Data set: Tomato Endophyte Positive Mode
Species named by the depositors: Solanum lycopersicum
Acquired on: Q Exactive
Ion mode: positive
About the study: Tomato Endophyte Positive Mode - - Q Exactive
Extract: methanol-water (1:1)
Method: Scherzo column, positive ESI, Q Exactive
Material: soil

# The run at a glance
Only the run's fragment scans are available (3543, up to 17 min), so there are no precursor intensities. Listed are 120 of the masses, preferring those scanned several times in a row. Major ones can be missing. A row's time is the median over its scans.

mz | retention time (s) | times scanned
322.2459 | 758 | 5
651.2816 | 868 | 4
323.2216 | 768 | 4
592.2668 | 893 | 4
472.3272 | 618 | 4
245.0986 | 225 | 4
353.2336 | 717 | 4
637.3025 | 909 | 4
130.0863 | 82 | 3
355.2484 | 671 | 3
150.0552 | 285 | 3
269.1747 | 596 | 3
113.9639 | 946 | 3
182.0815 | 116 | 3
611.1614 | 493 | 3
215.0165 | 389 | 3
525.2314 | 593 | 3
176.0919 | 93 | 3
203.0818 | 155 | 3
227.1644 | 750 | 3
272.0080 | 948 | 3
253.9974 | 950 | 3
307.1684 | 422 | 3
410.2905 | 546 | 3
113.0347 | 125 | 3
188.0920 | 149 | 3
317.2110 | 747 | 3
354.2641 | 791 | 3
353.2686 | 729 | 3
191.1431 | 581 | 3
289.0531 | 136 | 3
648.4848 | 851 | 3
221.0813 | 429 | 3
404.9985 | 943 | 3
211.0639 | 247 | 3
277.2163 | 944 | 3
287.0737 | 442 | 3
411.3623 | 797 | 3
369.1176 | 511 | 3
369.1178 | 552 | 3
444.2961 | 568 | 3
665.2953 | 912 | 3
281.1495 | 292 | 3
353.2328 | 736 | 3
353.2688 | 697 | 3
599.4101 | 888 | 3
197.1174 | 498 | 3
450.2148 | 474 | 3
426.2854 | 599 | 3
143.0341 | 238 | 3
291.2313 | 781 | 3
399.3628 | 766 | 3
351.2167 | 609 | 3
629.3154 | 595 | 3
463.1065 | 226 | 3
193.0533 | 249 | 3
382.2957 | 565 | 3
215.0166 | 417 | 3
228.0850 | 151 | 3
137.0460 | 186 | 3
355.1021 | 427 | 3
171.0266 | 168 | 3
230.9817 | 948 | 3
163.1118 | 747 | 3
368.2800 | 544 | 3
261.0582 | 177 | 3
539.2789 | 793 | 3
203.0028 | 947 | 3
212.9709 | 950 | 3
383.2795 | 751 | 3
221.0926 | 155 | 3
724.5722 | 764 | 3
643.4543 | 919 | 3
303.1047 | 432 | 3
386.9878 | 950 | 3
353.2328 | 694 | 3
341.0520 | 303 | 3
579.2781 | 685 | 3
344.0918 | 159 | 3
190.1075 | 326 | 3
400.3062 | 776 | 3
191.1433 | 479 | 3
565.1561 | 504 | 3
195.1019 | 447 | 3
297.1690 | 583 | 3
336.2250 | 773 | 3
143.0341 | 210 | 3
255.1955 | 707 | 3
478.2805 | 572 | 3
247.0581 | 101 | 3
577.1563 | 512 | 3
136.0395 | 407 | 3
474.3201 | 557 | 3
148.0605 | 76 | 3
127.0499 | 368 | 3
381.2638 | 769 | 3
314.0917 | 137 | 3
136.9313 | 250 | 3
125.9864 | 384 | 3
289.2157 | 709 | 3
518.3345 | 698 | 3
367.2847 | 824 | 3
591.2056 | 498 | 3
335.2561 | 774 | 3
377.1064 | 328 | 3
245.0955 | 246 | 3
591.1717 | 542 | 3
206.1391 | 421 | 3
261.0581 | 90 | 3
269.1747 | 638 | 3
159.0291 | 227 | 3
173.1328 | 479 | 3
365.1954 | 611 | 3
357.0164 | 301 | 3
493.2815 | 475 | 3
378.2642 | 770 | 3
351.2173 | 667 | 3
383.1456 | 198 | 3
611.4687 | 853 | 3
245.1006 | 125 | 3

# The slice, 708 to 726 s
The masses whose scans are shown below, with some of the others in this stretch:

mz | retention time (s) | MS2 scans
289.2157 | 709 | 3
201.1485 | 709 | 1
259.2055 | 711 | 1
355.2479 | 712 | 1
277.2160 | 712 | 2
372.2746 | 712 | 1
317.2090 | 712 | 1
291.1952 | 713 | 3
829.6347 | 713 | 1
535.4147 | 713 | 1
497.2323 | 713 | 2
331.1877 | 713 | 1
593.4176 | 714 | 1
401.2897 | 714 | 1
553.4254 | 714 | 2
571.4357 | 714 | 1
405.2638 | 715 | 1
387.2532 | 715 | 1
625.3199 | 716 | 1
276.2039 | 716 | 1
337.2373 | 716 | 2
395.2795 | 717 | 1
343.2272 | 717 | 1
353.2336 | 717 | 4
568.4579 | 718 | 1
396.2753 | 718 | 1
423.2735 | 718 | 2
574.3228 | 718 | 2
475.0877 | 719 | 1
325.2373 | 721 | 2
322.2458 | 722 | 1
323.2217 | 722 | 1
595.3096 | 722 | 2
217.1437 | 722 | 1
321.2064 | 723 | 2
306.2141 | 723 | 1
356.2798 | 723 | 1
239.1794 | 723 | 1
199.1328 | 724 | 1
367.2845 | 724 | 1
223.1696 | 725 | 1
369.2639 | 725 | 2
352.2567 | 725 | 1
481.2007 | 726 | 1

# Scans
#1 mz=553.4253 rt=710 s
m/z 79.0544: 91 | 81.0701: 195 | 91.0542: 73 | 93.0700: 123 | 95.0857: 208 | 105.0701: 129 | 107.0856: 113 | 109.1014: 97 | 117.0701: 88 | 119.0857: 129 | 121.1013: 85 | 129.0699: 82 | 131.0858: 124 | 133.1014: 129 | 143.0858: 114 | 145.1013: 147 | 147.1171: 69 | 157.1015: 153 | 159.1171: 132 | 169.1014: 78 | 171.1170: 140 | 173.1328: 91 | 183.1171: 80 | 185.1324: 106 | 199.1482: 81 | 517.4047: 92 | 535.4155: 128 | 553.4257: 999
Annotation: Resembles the [M+H]+ spectrum of Panaxatriol (CC1(C)CCCC(C)(C2CCC3(C)C2C(O)CC2C4(C)CCC(O)C(C)(C)C4C(O)CC23C)O1, m/z 477.3938); the precursor differs by +C6H4. 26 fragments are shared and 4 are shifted. Ion C36H57O4+, neutral C36H56O4. The link is tentative.
Annotated peaks: 79.0544: C6H7+; 81.0701: C6H9+; 91.0542: C7H7+; 93.0700: C7H9+; 95.0857: C7H11+; 105.0701: C8H9+; 107.0856: C8H11+; 109.1014: C8H13+; 117.0701: C9H9+; 119.0857: C9H11+; 121.1013: C9H13+; 131.0858: C10H11+; 133.1014: C10H13+; 143.0858: C11H11+; 145.1013: C11H13+; 147.1171: C11H15+; 157.1015: C12H13+; 159.1171: C12H15+; 169.1014: C13H13+; 171.1170: C13H15+; 173.1328: C13H17+; 183.1171: C14H15+; 185.1324: C14H17+; 199.1482: C15H19+; 553.4257: C36H57O4+ (precursor)

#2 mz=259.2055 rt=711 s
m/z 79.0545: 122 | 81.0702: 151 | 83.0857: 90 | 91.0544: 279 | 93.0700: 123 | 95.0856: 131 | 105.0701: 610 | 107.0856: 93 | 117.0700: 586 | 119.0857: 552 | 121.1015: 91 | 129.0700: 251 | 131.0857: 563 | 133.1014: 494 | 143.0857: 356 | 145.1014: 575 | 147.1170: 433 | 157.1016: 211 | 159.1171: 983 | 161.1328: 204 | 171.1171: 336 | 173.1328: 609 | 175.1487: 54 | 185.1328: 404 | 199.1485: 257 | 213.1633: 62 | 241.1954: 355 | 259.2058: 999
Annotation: The ion is C18H27O+. (p = 1.00).
Annotated peaks: 79.0545: C6H7+; 81.0702: C6H9+; 83.0857: C6H11+; 91.0544: C7H7+; 93.0700: C7H9+; 95.0856: C7H11+; 105.0701: C8H9+; 107.0856: C8H11+; 117.0700: C9H9+; 119.0857: C9H11+; 121.1015: C9H13+; 129.0700: C10H9+; 131.0857: C10H11+; 133.1014: C10H13+; 143.0857: C11H11+; 145.1014: C11H13+; 147.1170: C11H15+; 157.1016: C12H13+; 159.1171: C12H15+; 161.1328: C12H17+; 171.1171: C13H15+; 173.1328: C13H17+; 175.1487: C13H19+; 185.1328: C14H17+; 199.1485: C15H19+; 213.1633: C16H21+; 241.1954: C18H25+; 259.2058: C18H27O+ (precursor)

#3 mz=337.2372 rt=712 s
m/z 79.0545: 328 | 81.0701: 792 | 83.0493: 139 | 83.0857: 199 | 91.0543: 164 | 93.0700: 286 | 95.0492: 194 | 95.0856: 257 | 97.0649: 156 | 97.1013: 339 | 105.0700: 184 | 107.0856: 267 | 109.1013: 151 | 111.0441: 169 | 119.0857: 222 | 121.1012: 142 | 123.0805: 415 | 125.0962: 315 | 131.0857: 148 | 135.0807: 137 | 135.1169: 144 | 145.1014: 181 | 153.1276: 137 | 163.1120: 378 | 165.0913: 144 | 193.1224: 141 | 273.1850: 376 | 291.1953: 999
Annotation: The ion is C20H33O4+. (p = 1.00).
Annotated peaks: 79.0545: C6H7+; 81.0701: C6H9+; 83.0493: C5H7O+; 83.0857: C6H11+; 91.0543: C7H7+; 93.0700: C7H9+; 95.0492: C6H7O+; 95.0856: C7H11+; 97.0649: C6H9O+; 97.1013: C7H13+; 105.0700: C8H9+; 107.0856: C8H11+; 109.1013: C8H13+; 111.0441: C6H7O2+; 119.0857: C9H11+; 121.1012: C9H13+; 123.0805: C8H11O+; 125.0962: C8H13O+; 131.0857: C10H11+; 135.0807: C9H11O+; 135.1169: C10H15+; 145.1014: C11H13+; 153.1276: C10H17O+; 163.1120: C11H15O+; 165.0913: C10H13O2+; 193.1224: C12H17O2+; 273.1850: C18H25O2+; 291.1953: C18H27O3+

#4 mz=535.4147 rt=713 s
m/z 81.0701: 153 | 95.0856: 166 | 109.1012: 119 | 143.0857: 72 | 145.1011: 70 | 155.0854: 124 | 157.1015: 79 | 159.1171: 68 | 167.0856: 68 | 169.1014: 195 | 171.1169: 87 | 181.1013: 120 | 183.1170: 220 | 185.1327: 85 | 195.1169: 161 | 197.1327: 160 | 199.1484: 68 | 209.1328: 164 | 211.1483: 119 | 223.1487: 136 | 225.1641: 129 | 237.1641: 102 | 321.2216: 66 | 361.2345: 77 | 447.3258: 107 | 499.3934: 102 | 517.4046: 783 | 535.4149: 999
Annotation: Appears at about the same time as scan 1, and together they fit one molecule, C36H56O4, as [M+H]+ there and [M+H-H2O]+ here. That would make the ion C36H55O3+.
Annotated peaks: 81.0701: C6H9+; 95.0856: C7H11+; 109.1012: C8H13+; 143.0857: C11H11+; 145.1011: C11H13+; 155.0854: C12H11+; 157.1015: C12H13+; 159.1171: C12H15+; 167.0856: C13H11+; 169.1014: C13H13+; 171.1169: C13H15+; 181.1013: C14H13+; 183.1170: C14H15+; 185.1327: C14H17+; 195.1169: C15H15+; 197.1327: C15H17+; 199.1484: C15H19+; 209.1328: C16H17+; 211.1483: C16H19+; 223.1487: C17H19+; 225.1641: C17H21+; 237.1641: C18H21+; 499.3934: C36H51O+; 517.4046: C36H53O2+; 535.4149: C36H55O3+ (precursor)

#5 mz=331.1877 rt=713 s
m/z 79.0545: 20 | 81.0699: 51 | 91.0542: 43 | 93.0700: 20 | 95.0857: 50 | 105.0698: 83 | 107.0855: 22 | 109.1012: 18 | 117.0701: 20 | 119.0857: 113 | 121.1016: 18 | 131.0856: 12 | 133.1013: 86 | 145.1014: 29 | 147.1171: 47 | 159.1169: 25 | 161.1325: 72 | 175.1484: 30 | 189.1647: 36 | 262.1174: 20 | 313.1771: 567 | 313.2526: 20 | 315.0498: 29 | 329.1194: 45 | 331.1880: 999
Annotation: Ion C18H28NaO4+, likely [M+Na]+ of C18H28O4; structure open. (p = 0.93).
Annotated peaks: 81.0699: C6H9+; 91.0542: C7H7+; 95.0857: C7H11+; 105.0698: C8H9+; 119.0857: C9H11+; 133.1013: C10H13+; 145.1014: C11H13+; 147.1171: C11H15+; 159.1169: C12H15+; 161.1325: C12H17+; 175.1484: C13H19+; 189.1647: C14H21+; 313.1771: C18H26NaO3+; 331.1880: C18H28NaO4+ (precursor)

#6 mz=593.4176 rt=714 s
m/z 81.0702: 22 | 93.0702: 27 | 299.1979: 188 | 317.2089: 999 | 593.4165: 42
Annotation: The ion is C36H58NaO5+. Another ion of the same compound would help confirm this. (p = 0.94).
Annotated peaks: 299.1979: C18H28NaO2+; 317.2089: C18H30NaO3+; 593.4165: C36H58NaO5+ (precursor)

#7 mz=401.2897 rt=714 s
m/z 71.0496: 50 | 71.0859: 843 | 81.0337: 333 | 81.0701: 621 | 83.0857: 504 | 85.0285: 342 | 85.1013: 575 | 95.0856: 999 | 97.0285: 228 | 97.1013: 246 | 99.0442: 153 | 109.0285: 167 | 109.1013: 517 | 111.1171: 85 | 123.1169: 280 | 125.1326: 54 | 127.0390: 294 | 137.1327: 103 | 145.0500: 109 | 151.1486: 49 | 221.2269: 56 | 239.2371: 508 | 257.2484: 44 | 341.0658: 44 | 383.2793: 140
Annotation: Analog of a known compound (CCCCCCCCCCCCCCCC(=O)OCC(O)c1oc(O)c(O)c1O); mass difference -13.9793, +H2 -O. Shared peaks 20, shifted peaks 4. Formula C22H40O6, [M+H]+. The formula is firmer than the structure.
Annotated peaks: 71.0496: C4H7O+; 71.0859: C5H11+; 81.0337: C5H5O+; 81.0701: C6H9+; 83.0857: C6H11+; 85.0285: C4H5O2+; 85.1013: C6H13+; 95.0856: C7H11+; 97.0285: C5H5O2+; 97.1013: C7H13+; 99.0442: C5H7O2+; 109.1013: C8H13+; 111.1171: C8H15+; 123.1169: C9H15+; 125.1326: C9H17+; 127.0390: C6H7O3+; 137.1327: C10H17+; 145.0500: C6H9O4+; 151.1486: C11H19+; 221.2269: C16H29+; 239.2371: C16H31O+; 257.2484: C16H33O2+

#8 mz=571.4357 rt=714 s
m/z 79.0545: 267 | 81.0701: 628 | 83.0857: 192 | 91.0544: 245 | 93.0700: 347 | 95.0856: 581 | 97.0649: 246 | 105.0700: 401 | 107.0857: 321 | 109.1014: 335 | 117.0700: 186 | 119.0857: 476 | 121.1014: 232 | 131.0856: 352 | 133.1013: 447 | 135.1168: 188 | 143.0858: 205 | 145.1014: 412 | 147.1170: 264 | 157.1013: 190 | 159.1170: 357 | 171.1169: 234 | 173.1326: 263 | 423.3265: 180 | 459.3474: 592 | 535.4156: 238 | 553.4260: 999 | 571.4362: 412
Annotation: The ion is C36H59O5+. (p = 0.96).
Annotated peaks: 79.0545: C6H7+; 81.0701: C6H9+; 83.0857: C6H11+; 91.0544: C7H7+; 93.0700: C7H9+; 95.0856: C7H11+; 97.0649: C6H9O+; 105.0700: C8H9+; 107.0857: C8H11+; 109.1014: C8H13+; 117.0700: C9H9+; 119.0857: C9H11+; 121.1014: C9H13+; 131.0856: C10H11+; 133.1013: C10H13+; 135.1168: C10H15+; 143.0858: C11H11+; 145.1014: C11H13+; 147.1170: C11H15+; 157.1013: C12H13+; 159.1170: C12H15+; 171.1169: C13H15+; 173.1326: C13H17+; 423.3265: C29H43O2+; 459.3474: C29H47O4+; 535.4156: C36H55O3+; 553.4260: C36H57O4+; 571.4362: C36H59O5+ (precursor)

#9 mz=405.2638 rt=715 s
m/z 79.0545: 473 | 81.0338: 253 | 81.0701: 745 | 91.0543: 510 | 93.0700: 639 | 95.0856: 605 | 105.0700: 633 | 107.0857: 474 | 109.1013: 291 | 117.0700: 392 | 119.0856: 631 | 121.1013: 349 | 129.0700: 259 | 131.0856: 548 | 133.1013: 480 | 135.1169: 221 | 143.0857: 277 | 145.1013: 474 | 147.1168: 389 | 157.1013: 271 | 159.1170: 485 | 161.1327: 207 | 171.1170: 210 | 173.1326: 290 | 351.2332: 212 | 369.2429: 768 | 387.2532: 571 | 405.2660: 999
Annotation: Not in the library, but it fragments like Bufalin (CC12CCC(O)CC1CCC1C2CCC2(C)C(c3ccc(=O)oc3)CCC12O) offset by +18.0106 = +H2O. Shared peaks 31, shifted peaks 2. Ion formula C24H37O5+. Suggests water added: a hydrated form, or a less dehydrated ion of the same compound. The formula is firmer than the structure.
Annotated peaks: 79.0545: C6H7+; 81.0701: C6H9+; 91.0543: C7H7+; 93.0700: C7H9+; 95.0856: C7H11+; 105.0700: C8H9+; 107.0857: C8H11+; 109.1013: C8H13+; 117.0700: C9H9+; 119.0856: C9H11+; 121.1013: C9H13+; 129.0700: C10H9+; 131.0856: C10H11+; 133.1013: C10H13+; 135.1169: C10H15+; 143.0857: C11H11+; 145.1013: C11H13+; 147.1168: C11H15+; 157.1013: C12H13+; 159.1170: C12H15+; 161.1327: C12H17+; 171.1170: C13H15+; 173.1326: C13H17+; 351.2332: C24H31O2+; 369.2429: C24H33O3+; 387.2532: C24H35O4+; 405.2660: C24H37O5+ (precursor)

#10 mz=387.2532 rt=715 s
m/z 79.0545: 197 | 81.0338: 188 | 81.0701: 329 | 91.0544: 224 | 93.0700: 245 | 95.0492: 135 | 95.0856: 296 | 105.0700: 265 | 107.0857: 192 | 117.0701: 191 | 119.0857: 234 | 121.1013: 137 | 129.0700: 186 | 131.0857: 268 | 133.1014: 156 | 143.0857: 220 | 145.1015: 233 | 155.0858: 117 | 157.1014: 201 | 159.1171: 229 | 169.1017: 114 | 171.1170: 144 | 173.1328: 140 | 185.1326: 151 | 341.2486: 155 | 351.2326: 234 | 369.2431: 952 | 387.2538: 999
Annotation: The ion is C24H35O4+. (p = 1.00). Class: Steroids and steroid derivatives.
Annotated peaks: 79.0545: C6H7+; 81.0338: C5H5O+; 81.0701: C6H9+; 91.0544: C7H7+; 93.0700: C7H9+; 95.0492: C6H7O+; 95.0856: C7H11+; 105.0700: C8H9+; 107.0857: C8H11+; 117.0701: C9H9+; 119.0857: C9H11+; 121.1013: C9H13+; 129.0700: C10H9+; 131.0857: C10H11+; 133.1014: C10H13+; 143.0857: C11H11+; 145.1015: C11H13+; 155.0858: C12H11+; 157.1014: C12H13+; 159.1171: C12H15+; 169.1017: C13H13+; 171.1170: C13H15+; 173.1328: C13H17+; 185.1326: C14H17+; 341.2486: C23H33O2+; 351.2326: C24H31O2+; 369.2431: C24H33O3+; 387.2538: C24H35O4+ (precursor)

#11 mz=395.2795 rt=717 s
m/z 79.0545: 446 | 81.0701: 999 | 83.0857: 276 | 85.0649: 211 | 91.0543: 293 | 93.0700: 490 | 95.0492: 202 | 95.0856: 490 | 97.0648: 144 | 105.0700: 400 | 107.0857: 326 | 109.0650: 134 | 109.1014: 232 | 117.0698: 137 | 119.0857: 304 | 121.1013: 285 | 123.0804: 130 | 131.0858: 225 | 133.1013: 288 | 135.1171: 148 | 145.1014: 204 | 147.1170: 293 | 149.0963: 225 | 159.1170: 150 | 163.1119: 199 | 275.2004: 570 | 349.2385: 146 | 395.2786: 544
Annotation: The ion is C23H39O5+. (p = 1.00).
Annotated peaks: 79.0545: C6H7+; 81.0701: C6H9+; 83.0857: C6H11+; 85.0649: C5H9O+; 91.0543: C7H7+; 93.0700: C7H9+; 95.0492: C6H7O+; 95.0856: C7H11+; 97.0648: C6H9O+; 105.0700: C8H9+; 107.0857: C8H11+; 109.0650: C7H9O+; 109.1014: C8H13+; 117.0698: C9H9+; 119.0857: C9H11+; 121.1013: C9H13+; 123.0804: C8H11O+; 131.0858: C10H11+; 133.1013: C10H13+; 135.1171: C10H15+; 145.1014: C11H13+; 147.1170: C11H15+; 149.0963: C10H13O+; 159.1170: C12H15+; 163.1119: C11H15O+; 275.2004: C18H27O2+; 349.2385: C21H33O4+; 395.2786: C23H39O5+ (precursor)

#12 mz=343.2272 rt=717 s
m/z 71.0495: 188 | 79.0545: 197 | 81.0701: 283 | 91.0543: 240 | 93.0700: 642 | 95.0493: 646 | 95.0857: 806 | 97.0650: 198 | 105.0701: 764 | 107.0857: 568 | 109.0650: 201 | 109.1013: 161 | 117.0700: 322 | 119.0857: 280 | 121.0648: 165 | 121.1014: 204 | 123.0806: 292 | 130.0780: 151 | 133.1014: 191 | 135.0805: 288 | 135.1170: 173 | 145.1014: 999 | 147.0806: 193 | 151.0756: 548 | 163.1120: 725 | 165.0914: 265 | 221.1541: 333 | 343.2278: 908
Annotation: The ion is C22H31O3+. (p = 1.00).
Annotated peaks: 71.0495: C4H7O+; 79.0545: C6H7+; 81.0701: C6H9+; 91.0543: C7H7+; 93.0700: C7H9+; 95.0493: C6H7O+; 95.0857: C7H11+; 97.0650: C6H9O+; 105.0701: C8H9+; 107.0857: C8H11+; 109.0650: C7H9O+; 109.1013: C8H13+; 117.0700: C9H9+; 119.0857: C9H11+; 121.0648: C8H9O+; 121.1014: C9H13+; 123.0806: C8H11O+; 130.0780: C10H10+•; 133.1014: C10H13+; 135.0805: C9H11O+; 135.1170: C10H15+; 145.1014: C11H13+; 147.0806: C10H11O+; 151.0756: C9H11O2+; 163.1120: C11H15O+; 165.0914: C10H13O2+; 221.1541: C14H21O2+; 343.2278: C22H31O3+ (precursor)

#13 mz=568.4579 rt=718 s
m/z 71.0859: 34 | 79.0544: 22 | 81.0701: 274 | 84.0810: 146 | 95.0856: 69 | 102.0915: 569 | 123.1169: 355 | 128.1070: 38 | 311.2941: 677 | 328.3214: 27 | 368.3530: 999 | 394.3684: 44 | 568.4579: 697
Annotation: Ion C33H62NO6+, likely [M+H]+ of C33H61NO6; structure open. (p = 0.97).
Structure candidates for C33H61NO6 [M+H]+, most likely first: 0.22 CCCCCCCCCCCCCCCCCC(=O)OCCN1C(C)(C)CC(OC(=O)CCC(=O)O)CC1(C)C (in silico); 0.78 other
Annotated peaks: 81.0701: C6H9+; 84.0810: C5H10N+; 95.0856: C7H11+; 102.0915: C5H12NO+; 123.1169: C9H15+; 311.2941: C20H39O2+; 368.3530: C23H46NO2+; 394.3684: C25H48NO2+; 568.4579: C33H62NO6+ (precursor)

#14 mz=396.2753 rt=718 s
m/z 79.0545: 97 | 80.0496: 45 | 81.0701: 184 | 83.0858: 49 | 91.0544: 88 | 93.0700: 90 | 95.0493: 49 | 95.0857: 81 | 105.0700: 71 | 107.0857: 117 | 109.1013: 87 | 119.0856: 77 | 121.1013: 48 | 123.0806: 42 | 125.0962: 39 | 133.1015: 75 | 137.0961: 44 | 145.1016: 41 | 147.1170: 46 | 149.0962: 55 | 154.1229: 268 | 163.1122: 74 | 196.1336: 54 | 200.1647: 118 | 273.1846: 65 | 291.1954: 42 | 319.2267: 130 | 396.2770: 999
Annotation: Best formula C22H37NO5 as [M+H]+; not identified further.
Annotated peaks: 79.0545: C6H7+; 80.0496: C5H6N+; 81.0701: C6H9+; 83.0858: C6H11+; 91.0544: C7H7+; 93.0700: C7H9+; 95.0493: C6H7O+; 95.0857: C7H11+; 105.0700: C8H9+; 107.0857: C8H11+; 109.1013: C8H13+; 119.0856: C9H11+; 121.1013: C9H13+; 123.0806: C8H11O+; 125.0962: C8H13O+; 133.1015: C10H13+; 137.0961: C9H13O+; 145.1016: C11H13+; 147.1170: C11H15+; 149.0962: C10H13O+; 154.1229: C9H16NO+; 163.1122: C11H15O+; 196.1336: C11H18NO2+; 200.1647: C11H22NO2+; 291.1954: C18H27O3+; 319.2267: C20H31O3+; 396.2770: C22H38NO5+ (precursor)

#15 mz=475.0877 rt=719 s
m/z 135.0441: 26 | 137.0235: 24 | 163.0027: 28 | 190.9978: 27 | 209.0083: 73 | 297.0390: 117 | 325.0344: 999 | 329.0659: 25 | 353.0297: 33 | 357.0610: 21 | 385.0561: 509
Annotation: The ion is C22H19O12+. (p = 0.97).
Annotated peaks: 209.0083: C9H5O6+; 297.0390: C16H9O6+; 325.0344: C17H9O7+; 385.0561: C19H13O9+

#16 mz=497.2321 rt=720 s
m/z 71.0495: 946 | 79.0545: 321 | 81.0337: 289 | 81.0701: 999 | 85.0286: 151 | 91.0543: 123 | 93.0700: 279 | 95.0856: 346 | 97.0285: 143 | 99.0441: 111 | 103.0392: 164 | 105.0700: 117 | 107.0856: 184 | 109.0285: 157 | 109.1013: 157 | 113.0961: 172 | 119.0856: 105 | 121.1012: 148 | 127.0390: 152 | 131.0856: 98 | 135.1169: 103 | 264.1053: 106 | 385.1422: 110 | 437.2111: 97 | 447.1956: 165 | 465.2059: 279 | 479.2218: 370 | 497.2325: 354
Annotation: Losses from the precursor: H2O to 479.2218, CH4O to 465.2059. Ranked ion formulas (unconfirmed): C32H33O5+ 0.82; C24H37N2O7S+ 0.15. If C32H33O5+: fragments: 479.2218 C32H31O4+, 465.2059 C31H29O4+, 447.1956 C31H27O3+, 437.2111 C30H29O3+, 385.1422 C25H21O4+, 135.1169 C10H15+, 131.0856 C10H11+, 127.0390 C6H7O3+, 121.1012 C9H13+, 119.0856 C9H11+, 113.0961 C7H13O+, 109.1013 C8H13+, 109.0285 C6H5O2+, 107.0856 C8H11+, 105.0700 C8H9+, 103.0392 C4H7O3+, 99.0441 C5H7O2+, 97.0285 C5H5O2+, 95.0856 C7H11+, 93.0700 C7H9+, 91.0543 C7H7+, 85.0286 C4H5O2+, 81.0701 C6H9+, 81.0337 C5H5O+, 79.0545 C6H7+, 71.0495 C4H7O+.

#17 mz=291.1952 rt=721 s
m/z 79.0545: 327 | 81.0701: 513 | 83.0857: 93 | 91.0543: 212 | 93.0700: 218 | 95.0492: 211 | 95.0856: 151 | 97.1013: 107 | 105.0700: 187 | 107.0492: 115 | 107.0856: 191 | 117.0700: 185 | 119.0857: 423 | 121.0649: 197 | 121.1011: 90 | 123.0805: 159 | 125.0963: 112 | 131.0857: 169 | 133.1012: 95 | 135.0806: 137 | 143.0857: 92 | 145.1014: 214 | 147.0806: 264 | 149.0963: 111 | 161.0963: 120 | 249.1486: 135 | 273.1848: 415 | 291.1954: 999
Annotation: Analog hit: FA 18:2;O3 | [M+H-2H2O]+ | delta -2.0157 | -H2. (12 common, 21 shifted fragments) That gives C18H27O3+. The scaffold is a hypothesis.
Annotated peaks: 79.0545: C6H7+; 81.0701: C6H9+; 83.0857: C6H11+; 91.0543: C7H7+; 93.0700: C7H9+; 95.0492: C6H7O+; 95.0856: C7H11+; 97.1013: C7H13+; 105.0700: C8H9+; 107.0492: C7H7O+; 107.0856: C8H11+; 117.0700: C9H9+; 119.0857: C9H11+; 121.0649: C8H9O+; 121.1011: C9H13+; 123.0805: C8H11O+; 125.0963: C8H13O+; 131.0857: C10H11+; 133.1012: C10H13+; 135.0806: C9H11O+; 143.0857: C11H11+; 145.1014: C11H13+; 147.0806: C10H11O+; 149.0963: C10H13O+; 161.0963: C11H13O+; 273.1848: C18H25O2+; 291.1954: C18H27O3+ (precursor)

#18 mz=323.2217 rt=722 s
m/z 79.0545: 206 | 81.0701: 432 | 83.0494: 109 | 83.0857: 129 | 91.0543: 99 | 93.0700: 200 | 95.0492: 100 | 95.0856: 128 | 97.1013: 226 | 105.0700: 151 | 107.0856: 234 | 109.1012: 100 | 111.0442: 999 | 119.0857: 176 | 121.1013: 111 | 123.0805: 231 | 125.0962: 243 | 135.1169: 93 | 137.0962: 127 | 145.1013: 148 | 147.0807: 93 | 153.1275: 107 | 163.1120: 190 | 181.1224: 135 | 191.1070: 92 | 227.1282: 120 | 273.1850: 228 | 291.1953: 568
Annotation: The ion is C19H31O4+. (p = 0.98).
Annotated peaks: 79.0545: C6H7+; 81.0701: C6H9+; 83.0494: C5H7O+; 83.0857: C6H11+; 91.0543: C7H7+; 93.0700: C7H9+; 95.0492: C6H7O+; 95.0856: C7H11+; 97.1013: C7H13+; 105.0700: C8H9+; 107.0856: C8H11+; 109.1012: C8H13+; 111.0442: C6H7O2+; 119.0857: C9H11+; 121.1013: C9H13+; 123.0805: C8H11O+; 125.0962: C8H13O+; 135.1169: C10H15+; 137.0962: C9H13O+; 145.1013: C11H13+; 147.0807: C10H11O+; 153.1275: C10H17O+; 163.1120: C11H15O+; 181.1224: C11H17O2+; 191.1070: C12H15O2+; 227.1282: C12H19O4+; 273.1850: C18H25O2+; 291.1953: C18H27O3+

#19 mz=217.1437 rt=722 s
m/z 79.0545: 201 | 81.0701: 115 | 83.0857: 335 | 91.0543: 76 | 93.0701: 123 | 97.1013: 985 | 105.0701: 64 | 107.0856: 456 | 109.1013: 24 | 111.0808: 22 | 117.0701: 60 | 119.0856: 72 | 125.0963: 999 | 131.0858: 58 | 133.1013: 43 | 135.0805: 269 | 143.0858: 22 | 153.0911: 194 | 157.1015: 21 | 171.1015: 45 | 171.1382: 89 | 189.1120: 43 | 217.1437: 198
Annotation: The ion is C11H21O4+. (p = 1.00). Class: Fatty Acyls.
Annotated peaks: 79.0545: C6H7+; 81.0701: C6H9+; 83.0857: C6H11+; 91.0543: C7H7+; 93.0701: C7H9+; 97.1013: C7H13+; 105.0701: C8H9+; 107.0856: C8H11+; 117.0701: C9H9+; 119.0856: C9H11+; 125.0963: C8H13O+; 131.0858: C10H11+; 133.1013: C10H13+; 135.0805: C9H11O+; 153.0911: C9H13O2+; 171.1015: C9H15O3+; 171.1382: C10H19O2+; 189.1120: C9H17O4+; 217.1437: C11H21O4+ (precursor)

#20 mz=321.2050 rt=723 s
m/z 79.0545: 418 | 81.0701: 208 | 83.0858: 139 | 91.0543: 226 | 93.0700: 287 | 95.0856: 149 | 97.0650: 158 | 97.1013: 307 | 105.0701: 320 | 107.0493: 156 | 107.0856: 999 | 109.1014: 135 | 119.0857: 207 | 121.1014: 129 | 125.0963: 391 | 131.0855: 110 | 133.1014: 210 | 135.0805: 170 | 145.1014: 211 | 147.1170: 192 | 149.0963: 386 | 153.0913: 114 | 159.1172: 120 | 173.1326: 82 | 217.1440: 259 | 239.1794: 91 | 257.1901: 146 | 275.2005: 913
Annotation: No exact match. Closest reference: FA 18:2;O3 ([M+H-2H2O]+ 293.2111), shifted by +27.9949 (+CO). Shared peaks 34, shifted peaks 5. Ion formula C19H29O4+. Treat the relationship as a lead only.
Annotated peaks: 79.0545: C6H7+; 81.0701: C6H9+; 83.0858: C6H11+; 91.0543: C7H7+; 93.0700: C7H9+; 95.0856: C7H11+; 97.0650: C6H9O+; 97.1013: C7H13+; 105.0701: C8H9+; 107.0493: C7H7O+; 107.0856: C8H11+; 109.1014: C8H13+; 119.0857: C9H11+; 121.1014: C9H13+; 125.0963: C8H13O+; 131.0855: C10H11+; 133.1014: C10H13+; 135.0805: C9H11O+; 145.1014: C11H13+; 147.1170: C11H15+; 149.0963: C10H13O+; 153.0913: C9H13O2+; 159.1172: C12H15+; 173.1326: C13H17+; 239.1794: C18H23+; 257.1901: C18H25O+; 275.2005: C18H27O2+

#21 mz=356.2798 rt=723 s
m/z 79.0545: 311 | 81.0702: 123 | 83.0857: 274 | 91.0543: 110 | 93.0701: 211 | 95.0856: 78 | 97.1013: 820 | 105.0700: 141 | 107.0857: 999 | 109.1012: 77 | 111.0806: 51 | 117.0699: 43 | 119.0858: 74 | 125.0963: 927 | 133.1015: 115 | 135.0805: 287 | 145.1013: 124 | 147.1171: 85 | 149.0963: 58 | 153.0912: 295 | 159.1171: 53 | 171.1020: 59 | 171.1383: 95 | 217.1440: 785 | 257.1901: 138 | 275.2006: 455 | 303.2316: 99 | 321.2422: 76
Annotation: The ion is C20H38NO4+. (p = 0.91).
Annotated peaks: 79.0545: C6H7+; 81.0702: C6H9+; 83.0857: C6H11+; 91.0543: C7H7+; 93.0701: C7H9+; 95.0856: C7H11+; 97.1013: C7H13+; 105.0700: C8H9+; 107.0857: C8H11+; 109.1012: C8H13+; 111.0806: C7H11O+; 117.0699: C9H9+; 119.0858: C9H11+; 125.0963: C8H13O+; 133.1015: C10H13+; 135.0805: C9H11O+; 145.1013: C11H13+; 147.1171: C11H15+; 149.0963: C10H13O+; 153.0912: C9H13O2+; 159.1171: C12H15+; 171.1020: C9H15O3+; 171.1383: C10H19O2+; 217.1440: C11H21O4+; 257.1901: C18H25O+; 275.2006: C18H27O2+; 303.2316: C20H31O2+; 321.2422: C20H33O3+

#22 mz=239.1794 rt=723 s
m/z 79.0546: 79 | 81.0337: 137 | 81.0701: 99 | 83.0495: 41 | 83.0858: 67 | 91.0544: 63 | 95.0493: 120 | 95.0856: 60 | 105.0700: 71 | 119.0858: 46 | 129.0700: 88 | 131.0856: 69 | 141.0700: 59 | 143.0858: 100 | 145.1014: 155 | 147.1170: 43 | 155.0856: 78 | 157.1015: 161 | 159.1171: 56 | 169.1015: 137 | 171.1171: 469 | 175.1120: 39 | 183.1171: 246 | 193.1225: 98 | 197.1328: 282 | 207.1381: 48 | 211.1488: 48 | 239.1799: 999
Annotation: The ion is C18H23+. (p = 0.96).
Annotated peaks: 79.0546: C6H7+; 81.0701: C6H9+; 83.0858: C6H11+; 91.0544: C7H7+; 95.0856: C7H11+; 105.0700: C8H9+; 119.0858: C9H11+; 129.0700: C10H9+; 131.0856: C10H11+; 141.0700: C11H9+; 143.0858: C11H11+; 145.1014: C11H13+; 147.1170: C11H15+; 155.0856: C12H11+; 157.1015: C12H13+; 159.1171: C12H15+; 169.1015: C13H13+; 171.1171: C13H15+; 183.1171: C14H15+; 197.1328: C15H17+; 211.1488: C16H19+; 239.1799: C18H23+ (precursor)

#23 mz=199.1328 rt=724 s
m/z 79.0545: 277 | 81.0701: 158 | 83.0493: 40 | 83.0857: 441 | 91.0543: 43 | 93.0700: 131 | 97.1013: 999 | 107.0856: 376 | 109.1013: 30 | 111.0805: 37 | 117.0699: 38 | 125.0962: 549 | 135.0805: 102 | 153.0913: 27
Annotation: The ion is C11H19O3+. (p = 1.00).
Structure candidates for C11H20O4 [M+H-H2O]+, most likely first: 0.16 azelaic acid monoethyl ester, CCOC(=O)CCCCCCCC(=O)O; 0.84 other
Annotated peaks: 79.0545: C6H7+; 81.0701: C6H9+; 83.0493: C5H7O+; 83.0857: C6H11+; 91.0543: C7H7+; 93.0700: C7H9+; 97.1013: C7H13+; 107.0856: C8H11+; 125.0962: C8H13O+; 135.0805: C9H11O+

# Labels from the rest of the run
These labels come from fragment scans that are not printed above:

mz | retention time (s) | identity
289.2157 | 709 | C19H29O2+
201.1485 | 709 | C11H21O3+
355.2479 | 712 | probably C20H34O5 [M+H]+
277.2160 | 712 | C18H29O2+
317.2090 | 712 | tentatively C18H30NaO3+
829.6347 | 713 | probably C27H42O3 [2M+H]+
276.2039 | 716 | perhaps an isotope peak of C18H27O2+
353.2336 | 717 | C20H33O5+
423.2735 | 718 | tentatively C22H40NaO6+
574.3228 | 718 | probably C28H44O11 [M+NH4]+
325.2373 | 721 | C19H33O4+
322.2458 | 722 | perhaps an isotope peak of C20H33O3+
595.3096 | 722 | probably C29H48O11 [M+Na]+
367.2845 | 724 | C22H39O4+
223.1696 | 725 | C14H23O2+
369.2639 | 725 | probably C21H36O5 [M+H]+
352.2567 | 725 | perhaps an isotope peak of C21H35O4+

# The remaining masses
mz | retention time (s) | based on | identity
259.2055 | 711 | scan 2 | C18H27O+
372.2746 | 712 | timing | probably [M+NH4]+ of the molecule that gives 355.2479 (C20H34O5)
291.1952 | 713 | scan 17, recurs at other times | C18H27O3+ (perhaps background, or a peak's tail)
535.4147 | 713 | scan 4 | C36H55O3+
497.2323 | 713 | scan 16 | unassigned
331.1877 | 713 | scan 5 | probably C18H28O4 [M+Na]+
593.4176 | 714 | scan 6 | probably C36H58NaO5+
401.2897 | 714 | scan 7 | probably C22H40O6 [M+H]+
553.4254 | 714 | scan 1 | probably C36H56O4 [M+H]+
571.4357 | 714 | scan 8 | C36H59O5+
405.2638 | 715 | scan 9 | C24H37O5+
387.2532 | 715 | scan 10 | C24H35O4+
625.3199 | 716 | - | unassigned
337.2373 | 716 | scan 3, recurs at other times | C20H33O4+ (perhaps background, or a peak's tail)
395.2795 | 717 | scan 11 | C23H39O5+
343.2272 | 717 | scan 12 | C22H31O3+
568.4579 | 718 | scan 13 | probably C33H61NO6 [M+H]+
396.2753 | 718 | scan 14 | probably C22H37NO5 [M+H]+
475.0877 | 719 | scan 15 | C22H19O12+
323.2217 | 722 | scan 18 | C19H31O4+
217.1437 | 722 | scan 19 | C11H21O4+
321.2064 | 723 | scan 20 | C19H29O4+
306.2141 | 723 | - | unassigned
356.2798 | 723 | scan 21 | C20H38NO4+
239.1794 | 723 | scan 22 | C18H23+
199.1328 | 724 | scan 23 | C11H19O3+
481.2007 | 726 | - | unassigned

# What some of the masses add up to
- At 712 s, 2 masses probably come from one molecule, C20H34O5: 355.2479 [M+H]+ and 372.2746 [M+NH4]+.